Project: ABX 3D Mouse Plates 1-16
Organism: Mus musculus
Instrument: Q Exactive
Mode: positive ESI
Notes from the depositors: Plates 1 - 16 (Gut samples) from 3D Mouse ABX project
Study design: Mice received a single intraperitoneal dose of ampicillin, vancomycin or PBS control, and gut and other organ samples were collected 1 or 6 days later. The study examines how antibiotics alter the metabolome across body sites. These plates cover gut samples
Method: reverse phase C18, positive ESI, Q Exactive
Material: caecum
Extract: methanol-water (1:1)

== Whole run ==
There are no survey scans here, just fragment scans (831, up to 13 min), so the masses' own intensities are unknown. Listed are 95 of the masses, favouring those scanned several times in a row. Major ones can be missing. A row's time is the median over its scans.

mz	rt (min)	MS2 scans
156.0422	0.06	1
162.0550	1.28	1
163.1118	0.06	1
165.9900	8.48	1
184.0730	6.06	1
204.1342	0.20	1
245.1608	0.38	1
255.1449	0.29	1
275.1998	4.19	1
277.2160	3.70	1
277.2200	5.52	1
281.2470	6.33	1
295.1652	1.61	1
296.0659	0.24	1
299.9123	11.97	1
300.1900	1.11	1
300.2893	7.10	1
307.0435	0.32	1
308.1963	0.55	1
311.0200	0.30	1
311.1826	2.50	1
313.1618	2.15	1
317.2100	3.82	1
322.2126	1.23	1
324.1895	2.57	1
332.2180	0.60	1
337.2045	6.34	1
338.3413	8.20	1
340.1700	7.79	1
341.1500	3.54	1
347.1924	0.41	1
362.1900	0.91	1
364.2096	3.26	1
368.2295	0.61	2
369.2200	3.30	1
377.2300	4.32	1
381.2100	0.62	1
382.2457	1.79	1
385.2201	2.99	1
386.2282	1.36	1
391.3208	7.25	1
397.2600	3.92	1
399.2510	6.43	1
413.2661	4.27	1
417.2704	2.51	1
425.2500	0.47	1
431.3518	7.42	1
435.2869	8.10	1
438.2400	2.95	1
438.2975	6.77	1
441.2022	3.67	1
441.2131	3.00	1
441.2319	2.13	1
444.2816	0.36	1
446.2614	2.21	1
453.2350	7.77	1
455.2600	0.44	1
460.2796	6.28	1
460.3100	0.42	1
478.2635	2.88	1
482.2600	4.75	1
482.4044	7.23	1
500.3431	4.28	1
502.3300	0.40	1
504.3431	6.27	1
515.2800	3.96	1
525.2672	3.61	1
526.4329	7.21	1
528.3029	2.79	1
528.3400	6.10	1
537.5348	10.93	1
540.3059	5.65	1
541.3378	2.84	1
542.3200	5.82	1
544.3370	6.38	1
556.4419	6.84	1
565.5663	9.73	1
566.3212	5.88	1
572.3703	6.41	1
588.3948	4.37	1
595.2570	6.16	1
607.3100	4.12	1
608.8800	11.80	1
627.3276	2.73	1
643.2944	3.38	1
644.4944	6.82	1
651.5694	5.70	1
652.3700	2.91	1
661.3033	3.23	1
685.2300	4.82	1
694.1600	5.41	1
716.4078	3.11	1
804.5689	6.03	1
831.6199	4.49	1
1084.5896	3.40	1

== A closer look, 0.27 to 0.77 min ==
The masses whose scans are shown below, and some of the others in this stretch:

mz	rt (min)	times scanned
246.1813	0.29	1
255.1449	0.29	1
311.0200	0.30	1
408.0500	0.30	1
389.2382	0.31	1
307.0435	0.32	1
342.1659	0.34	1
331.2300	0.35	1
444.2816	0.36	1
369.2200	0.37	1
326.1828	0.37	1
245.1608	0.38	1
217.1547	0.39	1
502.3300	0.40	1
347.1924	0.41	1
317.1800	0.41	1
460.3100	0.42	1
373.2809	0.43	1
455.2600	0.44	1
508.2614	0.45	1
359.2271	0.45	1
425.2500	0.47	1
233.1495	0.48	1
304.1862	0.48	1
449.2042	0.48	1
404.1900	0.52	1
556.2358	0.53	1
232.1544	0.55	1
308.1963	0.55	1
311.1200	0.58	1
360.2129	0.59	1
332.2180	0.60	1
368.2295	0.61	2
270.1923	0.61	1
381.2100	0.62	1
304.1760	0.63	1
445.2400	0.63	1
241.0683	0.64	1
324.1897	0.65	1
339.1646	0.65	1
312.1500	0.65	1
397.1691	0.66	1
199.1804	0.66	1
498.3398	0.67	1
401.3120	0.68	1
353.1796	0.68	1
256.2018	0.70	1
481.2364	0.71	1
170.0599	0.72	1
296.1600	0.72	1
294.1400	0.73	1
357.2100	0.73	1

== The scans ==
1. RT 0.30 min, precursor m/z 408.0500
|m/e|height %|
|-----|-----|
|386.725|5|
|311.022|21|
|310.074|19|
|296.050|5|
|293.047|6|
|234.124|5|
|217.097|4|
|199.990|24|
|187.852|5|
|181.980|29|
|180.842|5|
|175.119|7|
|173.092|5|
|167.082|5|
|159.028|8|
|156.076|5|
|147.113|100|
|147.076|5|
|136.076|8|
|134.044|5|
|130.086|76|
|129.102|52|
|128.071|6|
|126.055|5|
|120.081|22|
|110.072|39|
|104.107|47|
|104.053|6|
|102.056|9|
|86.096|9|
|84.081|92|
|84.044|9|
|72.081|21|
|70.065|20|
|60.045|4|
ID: Neutral losses: H3PO4 to 310.074. Low-mass fragments fit 173.092 C7H13N2O3+, 156.076 C6H10N3O2+, 147.113 C6H15N2O2+, 136.076 C8H10NO+, 130.086 C6H12NO2+, 128.071 C6H10NO2+, 120.081 C8H10N+, 104.107 C5H14NO+, 102.056 C4H8NO2+, 86.096 C5H12N+, 84.081 C5H10N+, 84.044 C4H6NO+, 72.081 C4H10N+, 70.065 C4H8N+. Often a marker: 120.081 (phenylalanine immonium), 104.107 (choline), 84.081 (lysine or pipecolate immonium); isomers are possible. Formula: undetermined. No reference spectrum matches.

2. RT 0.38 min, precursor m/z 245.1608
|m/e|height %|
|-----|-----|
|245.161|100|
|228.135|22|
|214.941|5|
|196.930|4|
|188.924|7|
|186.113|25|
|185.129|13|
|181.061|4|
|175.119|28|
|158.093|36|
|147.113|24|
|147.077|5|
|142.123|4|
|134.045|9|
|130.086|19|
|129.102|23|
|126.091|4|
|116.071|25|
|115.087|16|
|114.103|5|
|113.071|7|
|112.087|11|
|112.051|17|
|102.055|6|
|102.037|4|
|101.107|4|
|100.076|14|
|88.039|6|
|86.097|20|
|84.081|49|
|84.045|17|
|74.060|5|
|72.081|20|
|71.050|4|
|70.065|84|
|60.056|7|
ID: [M+H]+ of C10H20N4O3; a weak lead is C4:0 N-Acyl Arginine, CCCC(=O)NC(CCCNC(=N)N)C(=O)O or something close to it. This structure is predicted, not taken from a compound database. Confidence 0.75. Class: Carboxylic acids and derivatives.
Annotated peaks:
245.161: C10H21N4O3+ precursor
228.135: C10H18N3O3+ loss of NH3
186.113: C9H16NO3+ loss of CH5N3
185.129: C9H17N2O2+ loss of CH4N2O
175.119: C6H15N4O2+ loss of C4H6O
158.093: C6H12N3O2+ loss of C4H9NO
147.113: C6H15N2O2+ loss of C4H6N2O
147.077: C5H11N2O3+ loss of C5H10N2
142.123: C8H16NO+
130.086: C6H12NO2+
129.102: C6H13N2O+
126.091: C7H12NO+
116.071: C5H10NO2+
115.087: C5H11N2O+
114.103: C5H12N3+
113.071: C5H9N2O+
112.087: C5H10N3+
112.051: C4H6N3O+
102.055: C4H8NO2+
101.107: C5H13N2+
100.076: C5H10NO+
88.039: C3H6NO2+
86.097: C5H12N+
84.081: C5H10N+
84.045: C4H6NO+
74.060: C3H8NO+
72.081: C4H10N+
71.050: C4H7O+
70.065: C4H8N+

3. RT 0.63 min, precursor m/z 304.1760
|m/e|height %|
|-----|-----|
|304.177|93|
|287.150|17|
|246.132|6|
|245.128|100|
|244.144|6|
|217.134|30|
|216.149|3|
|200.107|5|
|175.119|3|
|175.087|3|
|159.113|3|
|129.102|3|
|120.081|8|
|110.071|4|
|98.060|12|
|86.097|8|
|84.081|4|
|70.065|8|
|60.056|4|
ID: [M+H]+ of C15H21N5O2; probably N=C(N)NCCCC1NC(=O)C(Cc2ccccc2)NC1=O or a near isomer. Confidence 0.75. Class: Carboxylic acids and derivatives.
Annotated peaks:
304.177: C15H22N5O2+ precursor
287.150: C15H19N4O2+ loss of NH3
245.128: C14H17N2O2+ loss of CH5N3
244.144: C14H18N3O+ loss of CH4N2O
217.134: C13H17N2O+ loss of C2H5N3O
200.107: C13H14NO+
120.081: C8H10N+
110.071: C5H8N3+
98.060: C5H8NO+
86.097: C5H12N+
84.081: C5H10N+
70.065: C4H8N+

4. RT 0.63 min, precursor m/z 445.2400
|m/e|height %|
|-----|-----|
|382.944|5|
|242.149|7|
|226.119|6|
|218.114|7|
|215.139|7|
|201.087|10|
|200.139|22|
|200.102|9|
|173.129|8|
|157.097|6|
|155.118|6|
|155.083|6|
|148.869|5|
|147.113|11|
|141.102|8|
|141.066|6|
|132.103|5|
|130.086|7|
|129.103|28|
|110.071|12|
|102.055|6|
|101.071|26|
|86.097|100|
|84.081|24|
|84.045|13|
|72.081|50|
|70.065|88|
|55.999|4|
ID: C18H33N6O7+; most likely C18H32N6O7 as [M+H]+. No structure assigned. Confidence 0.89. Class: Carboxylic acids and derivatives. A better scan would help confirm this.
Structure candidates for C18H32N6O7 [M+H]+, most likely first:
0.12 CC(N)C(=O)NC(CC(N)=O)C(=O)NC(C(=O)NC(C)C(=O)NC(C)C(=O)O)C(C)C (in silico)
0.88 something else
Annotated peaks:
226.119: C10H16N3O3+
218.114: C8H16N3O4+
215.139: C10H19N2O3+
201.087: C8H13N2O4+
200.139: C9H18N3O2+
200.102: C8H14N3O3+
173.129: C8H17N2O2+
157.097: C7H13N2O2+
155.118: C8H15N2O+
155.083: C7H11N2O2+
147.113: C6H15N2O2+
141.102: C7H13N2O+
141.066: C6H9N2O2+
132.103: C6H14NO2+
130.086: C6H12NO2+
129.103: C6H13N2O+
110.071: C5H8N3+
102.055: C4H8NO2+
101.071: C4H9N2O+
86.097: C5H12N+
84.081: C5H10N+
84.045: C4H6NO+
72.081: C4H10N+
70.065: C4H8N+

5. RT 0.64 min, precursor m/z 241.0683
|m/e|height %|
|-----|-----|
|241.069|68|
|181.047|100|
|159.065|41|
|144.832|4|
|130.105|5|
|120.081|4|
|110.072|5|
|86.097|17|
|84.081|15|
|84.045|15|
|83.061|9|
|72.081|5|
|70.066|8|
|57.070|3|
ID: Neutral losses: C2H4O2 to 181.047. Low-mass fragments fit 159.065 C7H11O4+, 110.072 C5H8N3+, 84.045 C4H6NO+, 83.061 C4H7N2+, 70.066 C4H8N+. Often a marker: 84.045 (glutamate or glutamine fragment); isomers are possible. Formula: undetermined. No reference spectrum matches.

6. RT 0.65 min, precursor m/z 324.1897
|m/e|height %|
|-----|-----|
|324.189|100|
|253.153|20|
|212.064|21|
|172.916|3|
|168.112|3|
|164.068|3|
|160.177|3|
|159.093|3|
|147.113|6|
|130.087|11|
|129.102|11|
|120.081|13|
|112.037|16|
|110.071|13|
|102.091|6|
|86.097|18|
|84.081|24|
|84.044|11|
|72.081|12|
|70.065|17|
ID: C14H27N3NaO4+; most likely C14H27N3O4 as [M+Na]+. No structure assigned. This ion alone may not settle the call. Confidence 0.83.
Annotated peaks:
324.189: C14H27N3NaO4+ precursor
253.153: C11H22N2NaO3+ loss of C3H5NO
212.064: C6H11N3NaO4+
164.068: C7H11NNaO2+
147.113: C6H15N2O2+
130.087: C6H12NO2+
129.102: C6H13N2O+
120.081: C8H10N+
112.037: C3H7NNaO2+
110.071: C5H8N3+
102.091: C5H12NO+
86.097: C5H12N+
84.081: C5H10N+
84.044: C4H6NO+
72.081: C4H10N+
70.065: C4H8N+

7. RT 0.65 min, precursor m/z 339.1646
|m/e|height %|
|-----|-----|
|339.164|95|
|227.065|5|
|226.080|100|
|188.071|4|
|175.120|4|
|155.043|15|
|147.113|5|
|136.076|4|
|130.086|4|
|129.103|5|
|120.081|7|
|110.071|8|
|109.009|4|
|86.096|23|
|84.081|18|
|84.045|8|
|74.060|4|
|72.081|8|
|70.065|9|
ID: Best ion formula, uncertain: C13H24N4NaO5+. Confidence 0.53.
Annotated peaks:
339.164: C13H24N4NaO5+ precursor
227.065: C7H12N2NaO5+
226.080: C7H13N3NaO4+
188.071: C11H10NO2+
155.043: C4H8N2NaO3+
147.113: C6H15N2O2+
129.103: C6H13N2O+
120.081: C8H10N+
110.071: C5H8N3+
86.096: C5H12N+
84.081: C5H10N+
84.045: C4H6NO+
72.081: C4H10N+
70.065: C4H8N+

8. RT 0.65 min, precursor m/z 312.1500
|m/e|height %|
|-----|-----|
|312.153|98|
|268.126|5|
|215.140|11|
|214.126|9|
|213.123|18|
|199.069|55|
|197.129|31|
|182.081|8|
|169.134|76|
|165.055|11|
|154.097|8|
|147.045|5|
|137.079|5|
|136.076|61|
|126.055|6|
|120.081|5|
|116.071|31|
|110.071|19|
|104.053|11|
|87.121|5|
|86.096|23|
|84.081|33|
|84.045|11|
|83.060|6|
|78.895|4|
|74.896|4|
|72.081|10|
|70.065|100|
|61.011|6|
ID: Low-mass fragments fit 169.134 C9H17N2O+, 110.071 C5H8N3+, 86.096 C5H12N+, 84.081 C5H10N+, 84.045 C4H6NO+, 83.060 C4H7N2+, 72.081 C4H10N+, 70.065 C4H8N+. Often a marker: 110.071 (histidine immonium), 86.096 (leucine or isoleucine immonium), 84.081 (lysine or pipecolate immonium); isomers are possible. Formula: undetermined. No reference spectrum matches.

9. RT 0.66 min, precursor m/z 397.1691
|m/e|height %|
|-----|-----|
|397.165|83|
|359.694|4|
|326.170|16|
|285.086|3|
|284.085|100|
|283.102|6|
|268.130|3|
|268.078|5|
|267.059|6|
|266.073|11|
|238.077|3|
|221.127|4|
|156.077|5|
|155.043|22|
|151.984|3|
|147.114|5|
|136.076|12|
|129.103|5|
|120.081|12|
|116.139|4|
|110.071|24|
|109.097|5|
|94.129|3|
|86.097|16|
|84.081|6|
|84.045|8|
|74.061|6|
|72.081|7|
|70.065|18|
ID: Low-mass fragments fit 136.076 C8H10NO+, 120.081 C8H10N+, 110.071 C5H8N3+, 86.097 C5H12N+, 84.081 C5H10N+, 84.045 C4H6NO+, 74.061 C3H8NO+, 72.081 C4H10N+, 70.065 C4H8N+. Often a marker: 110.071 (histidine immonium), 86.097 (leucine or isoleucine immonium), 70.065 (proline immonium); isomers are possible. Formula candidates: C21H25N4O2S+ 0.22. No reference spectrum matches.

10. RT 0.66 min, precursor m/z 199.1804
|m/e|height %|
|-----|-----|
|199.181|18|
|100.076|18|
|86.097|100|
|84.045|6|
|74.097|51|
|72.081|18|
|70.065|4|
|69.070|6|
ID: The ion is C11H23N2O+. A better scan would help confirm this. Confidence 0.92.
Annotated peaks:
199.181: C11H23N2O+ precursor
100.076: C5H10NO+ loss of C6H13N
86.097: C5H12N+
84.045: C4H6NO+
74.097: C4H12N+
72.081: C4H10N+
69.070: C5H9+

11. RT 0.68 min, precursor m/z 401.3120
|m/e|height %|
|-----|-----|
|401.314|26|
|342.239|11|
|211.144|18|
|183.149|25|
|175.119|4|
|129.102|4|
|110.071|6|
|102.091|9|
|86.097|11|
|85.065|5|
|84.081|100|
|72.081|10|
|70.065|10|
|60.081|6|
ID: Best ion formula, uncertain: C20H41N4O4+. Confidence 0.74.
Annotated peaks:
401.314: C20H41N4O4+ precursor
342.239: C17H32N3O4+ loss of C3H9N
211.144: C11H19N2O2+
183.149: C10H19N2O+
175.119: C6H15N4O2+
129.102: C6H13N2O+
110.071: C5H8N3+
102.091: C5H12NO+
86.097: C5H12N+
85.065: C5H9O+
84.081: C5H10N+
72.081: C4H10N+
70.065: C4H8N+
60.081: C3H10N+

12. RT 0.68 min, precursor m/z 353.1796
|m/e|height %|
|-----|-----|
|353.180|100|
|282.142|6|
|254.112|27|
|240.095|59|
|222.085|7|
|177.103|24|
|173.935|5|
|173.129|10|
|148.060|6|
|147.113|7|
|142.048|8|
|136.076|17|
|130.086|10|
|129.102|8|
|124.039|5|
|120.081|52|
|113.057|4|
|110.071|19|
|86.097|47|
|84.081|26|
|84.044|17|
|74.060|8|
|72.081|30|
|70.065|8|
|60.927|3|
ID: Best ion formula, uncertain: C11H25N6O7+. Possibly formed in the source. Confidence 0.64.
Annotated peaks:
353.180: C11H25N6O7+ precursor
173.129: C8H17N2O2+
148.060: C5H10NO4+
147.113: C6H15N2O2+
136.076: C8H10NO+
130.086: C6H12NO2+
129.102: C6H13N2O+
124.039: C6H6NO2+
120.081: C8H10N+
110.071: C5H8N3+
86.097: C5H12N+
84.081: C5H10N+
84.044: C4H6NO+
74.060: C3H8NO+
72.081: C4H10N+
70.065: C4H8N+

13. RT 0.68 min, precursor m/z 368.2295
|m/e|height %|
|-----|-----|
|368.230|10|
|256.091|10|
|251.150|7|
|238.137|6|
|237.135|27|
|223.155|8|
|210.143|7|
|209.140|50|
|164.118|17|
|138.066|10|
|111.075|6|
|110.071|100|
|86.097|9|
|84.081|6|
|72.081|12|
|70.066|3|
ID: C17H30N5O4+; most likely C17H29N5O4 as [M+H]+. No structure assigned. Confidence 0.99.
Structure candidates for C17H29N5O4 [M+H]+, most likely first:
0.17 CCC(C)C(NC(=O)C(NC(=O)C(N)Cc1cnc[nH]1)C(C)C)C(=O)O
0.06 CC(C)CC(NC(=O)C(NC(=O)C(N)Cc1cnc[nH]1)C(C)C)C(=O)O
0.77 something else
Annotated peaks:
368.230: C17H30N5O4+ precursor
251.150: C12H19N4O2+
237.135: C11H17N4O2+
223.155: C11H19N4O+
209.140: C10H17N4O+
164.118: C9H14N3+
138.066: C6H8N3O+
110.071: C5H8N3+
86.097: C5H12N+
84.081: C5H10N+
72.081: C4H10N+

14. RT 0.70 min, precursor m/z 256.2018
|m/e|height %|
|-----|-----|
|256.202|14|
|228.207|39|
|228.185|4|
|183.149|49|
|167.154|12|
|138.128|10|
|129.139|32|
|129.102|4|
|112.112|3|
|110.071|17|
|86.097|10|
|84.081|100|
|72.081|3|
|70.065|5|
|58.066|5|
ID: Best ion formula, uncertain: C13H26N3O2+. Confidence 0.71.
Annotated peaks:
256.202: C13H26N3O2+ precursor
228.207: C12H26N3O+ loss of CO
183.149: C10H19N2O+ loss of C3H7NO
167.154: C10H19N2+ loss of C3H7NO2
138.128: C9H16N+
129.139: C7H17N2+
129.102: C6H13N2O+
110.071: C5H8N3+
86.097: C5H12N+
84.081: C5H10N+
70.065: C4H8N+
58.066: C3H8N+

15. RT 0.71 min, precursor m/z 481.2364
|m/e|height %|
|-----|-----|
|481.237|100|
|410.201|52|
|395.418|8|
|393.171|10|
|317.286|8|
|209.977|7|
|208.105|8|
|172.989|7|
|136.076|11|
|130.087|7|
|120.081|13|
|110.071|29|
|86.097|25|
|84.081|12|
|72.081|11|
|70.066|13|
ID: Low-mass fragments fit 136.076 C8H10NO+, 130.087 C6H12NO2+, 120.081 C8H10N+, 110.071 C5H8N3+, 86.097 C5H12N+, 84.081 C5H10N+, 72.081 C4H10N+, 70.066 C4H8N+. Often a marker: 136.076 (tyrosine immonium), 120.081 (phenylalanine immonium), 110.071 (histidine immonium); isomers are possible. Formula: undetermined. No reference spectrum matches.

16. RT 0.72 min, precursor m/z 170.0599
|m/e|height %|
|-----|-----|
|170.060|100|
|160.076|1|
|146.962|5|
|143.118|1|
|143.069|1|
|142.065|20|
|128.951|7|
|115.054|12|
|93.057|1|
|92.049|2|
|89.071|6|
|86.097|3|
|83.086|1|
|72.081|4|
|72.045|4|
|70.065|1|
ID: [M+H-H2O]+ of C11H9NO2; best candidate, uncertain: Indoleacrylic acid, O=C(O)C=Cc1c[nH]c2ccccc12. Confidence 0.60.
Structure candidates for C11H9NO2 [M+H-H2O]+, most likely first:
0.60 Indoleacrylic acid, O=C(O)C=Cc1c[nH]c2ccccc12
0.08 3-amino-2-naphthoic acid, Nc1cc2ccccc2cc1C(=O)O
0.32 something else
Annotated peaks:
170.060: C11H8NO+ precursor
142.065: C10H8N+ loss of CO
115.054: C9H7+ loss of C2HNO

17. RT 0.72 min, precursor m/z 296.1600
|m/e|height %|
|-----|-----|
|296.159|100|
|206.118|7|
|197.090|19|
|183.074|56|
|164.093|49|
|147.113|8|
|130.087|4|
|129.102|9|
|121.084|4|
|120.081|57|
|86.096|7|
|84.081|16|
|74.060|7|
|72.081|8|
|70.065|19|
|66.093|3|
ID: Low-mass fragments fit 164.093 C7H10N5+, 147.113 C6H15N2O2+, 130.087 C6H12NO2+, 120.081 C8H10N+, 86.096 C5H12N+, 84.081 C5H10N+, 74.060 C3H8NO+, 72.081 C4H10N+, 70.065 C4H8N+. Often a marker: 120.081 (phenylalanine immonium), 84.081 (lysine or pipecolate immonium), 70.065 (proline immonium); isomers are possible. Formula: undetermined. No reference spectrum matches.

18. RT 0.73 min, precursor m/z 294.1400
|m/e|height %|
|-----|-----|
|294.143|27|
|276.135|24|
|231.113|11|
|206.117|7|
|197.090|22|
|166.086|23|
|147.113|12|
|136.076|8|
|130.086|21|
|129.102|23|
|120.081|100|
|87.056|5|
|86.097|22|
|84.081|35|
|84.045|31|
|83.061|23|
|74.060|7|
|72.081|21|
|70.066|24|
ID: Low-mass fragments fit 86.097 C5H12N+, 84.081 C5H10N+, 84.045 C4H6NO+, 83.061 C4H7N2+, 74.060 C3H8NO+, 72.081 C4H10N+, 70.066 C4H8N+. Often a marker: 86.097 (leucine or isoleucine immonium), 84.081 (lysine or pipecolate immonium), 84.045 (glutamate or glutamine fragment); isomers are possible. Formula candidates: C9H20N5O6+ 0.31. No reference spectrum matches.

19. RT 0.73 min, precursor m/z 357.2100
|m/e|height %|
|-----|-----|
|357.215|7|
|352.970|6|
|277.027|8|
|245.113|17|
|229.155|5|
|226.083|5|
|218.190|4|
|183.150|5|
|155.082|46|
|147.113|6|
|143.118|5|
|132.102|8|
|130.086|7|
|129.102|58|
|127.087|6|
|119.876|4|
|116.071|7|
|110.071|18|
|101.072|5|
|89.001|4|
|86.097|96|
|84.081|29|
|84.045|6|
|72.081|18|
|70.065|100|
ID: Low-mass fragments fit 155.082 C7H11N2O2+, 147.113 C6H15N2O2+, 143.118 C7H15N2O+, 132.102 C6H14NO2+, 129.102 C6H13N2O+, 127.087 C6H11N2O+, 116.071 C5H10NO2+, 110.071 C5H8N3+, 86.097 C5H12N+, 84.081 C5H10N+, 84.045 C4H6NO+, 72.081 C4H10N+, 70.065 C4H8N+. Often a marker: 110.071 (histidine immonium), 86.097 (leucine or isoleucine immonium), 84.081 (lysine or pipecolate immonium); isomers are possible. Formula: undetermined. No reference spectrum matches.

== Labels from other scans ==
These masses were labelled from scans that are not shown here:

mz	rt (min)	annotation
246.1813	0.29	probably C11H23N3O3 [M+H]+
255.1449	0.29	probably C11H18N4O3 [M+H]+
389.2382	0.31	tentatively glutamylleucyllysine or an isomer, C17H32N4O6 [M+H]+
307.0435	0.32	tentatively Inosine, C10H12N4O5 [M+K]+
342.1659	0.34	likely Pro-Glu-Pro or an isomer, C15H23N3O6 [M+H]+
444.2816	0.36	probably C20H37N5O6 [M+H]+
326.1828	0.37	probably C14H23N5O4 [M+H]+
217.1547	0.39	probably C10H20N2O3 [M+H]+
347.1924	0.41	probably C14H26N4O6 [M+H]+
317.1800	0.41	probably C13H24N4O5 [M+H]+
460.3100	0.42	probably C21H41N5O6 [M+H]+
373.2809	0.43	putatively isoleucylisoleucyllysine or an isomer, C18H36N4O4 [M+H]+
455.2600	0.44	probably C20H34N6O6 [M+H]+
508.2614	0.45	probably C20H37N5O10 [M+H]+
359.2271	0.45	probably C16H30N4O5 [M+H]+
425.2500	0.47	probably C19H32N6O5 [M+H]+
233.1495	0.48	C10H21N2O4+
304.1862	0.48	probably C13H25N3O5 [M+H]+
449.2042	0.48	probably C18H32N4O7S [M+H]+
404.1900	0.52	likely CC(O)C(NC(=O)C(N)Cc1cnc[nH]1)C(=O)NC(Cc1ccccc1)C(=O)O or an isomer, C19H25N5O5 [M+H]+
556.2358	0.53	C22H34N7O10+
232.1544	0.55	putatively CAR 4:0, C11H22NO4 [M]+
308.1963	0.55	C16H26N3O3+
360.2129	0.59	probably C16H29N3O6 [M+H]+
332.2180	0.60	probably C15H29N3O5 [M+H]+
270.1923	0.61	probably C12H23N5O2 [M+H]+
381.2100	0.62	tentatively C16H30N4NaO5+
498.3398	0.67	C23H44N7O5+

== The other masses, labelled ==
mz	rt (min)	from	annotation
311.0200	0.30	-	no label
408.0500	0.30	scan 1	no label
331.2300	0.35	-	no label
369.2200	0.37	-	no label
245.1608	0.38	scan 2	tentatively C4:0 N-Acyl Arginine or an isomer, C10H20N4O3 [M+H]+
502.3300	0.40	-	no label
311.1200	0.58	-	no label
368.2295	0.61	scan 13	probably C17H29N5O4 [M+H]+
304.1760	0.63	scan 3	likely N=C(N)NCCCC1NC(=O)C(Cc2ccccc2)NC1=O or an isomer, C15H21N5O2 [M+H]+
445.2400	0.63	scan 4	probably C18H32N6O7 [M+H]+
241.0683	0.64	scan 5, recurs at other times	no label (perhaps background, or a peak's tail)
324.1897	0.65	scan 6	probably C14H27N3O4 [M+Na]+
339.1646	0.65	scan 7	tentatively C13H24N4NaO5+
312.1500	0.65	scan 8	no label
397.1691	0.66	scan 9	no label
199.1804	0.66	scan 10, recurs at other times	probably C11H23N2O+ (perhaps background, or a peak's tail)
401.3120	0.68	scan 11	tentatively C20H41N4O4+
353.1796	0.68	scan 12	tentatively C11H25N6O7+
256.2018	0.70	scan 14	tentatively C13H26N3O2+
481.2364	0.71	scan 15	no label
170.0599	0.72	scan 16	tentatively Indoleacrylic acid, C11H9NO2 [M+H-H2O]+
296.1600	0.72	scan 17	no label
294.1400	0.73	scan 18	no label
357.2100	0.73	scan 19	no label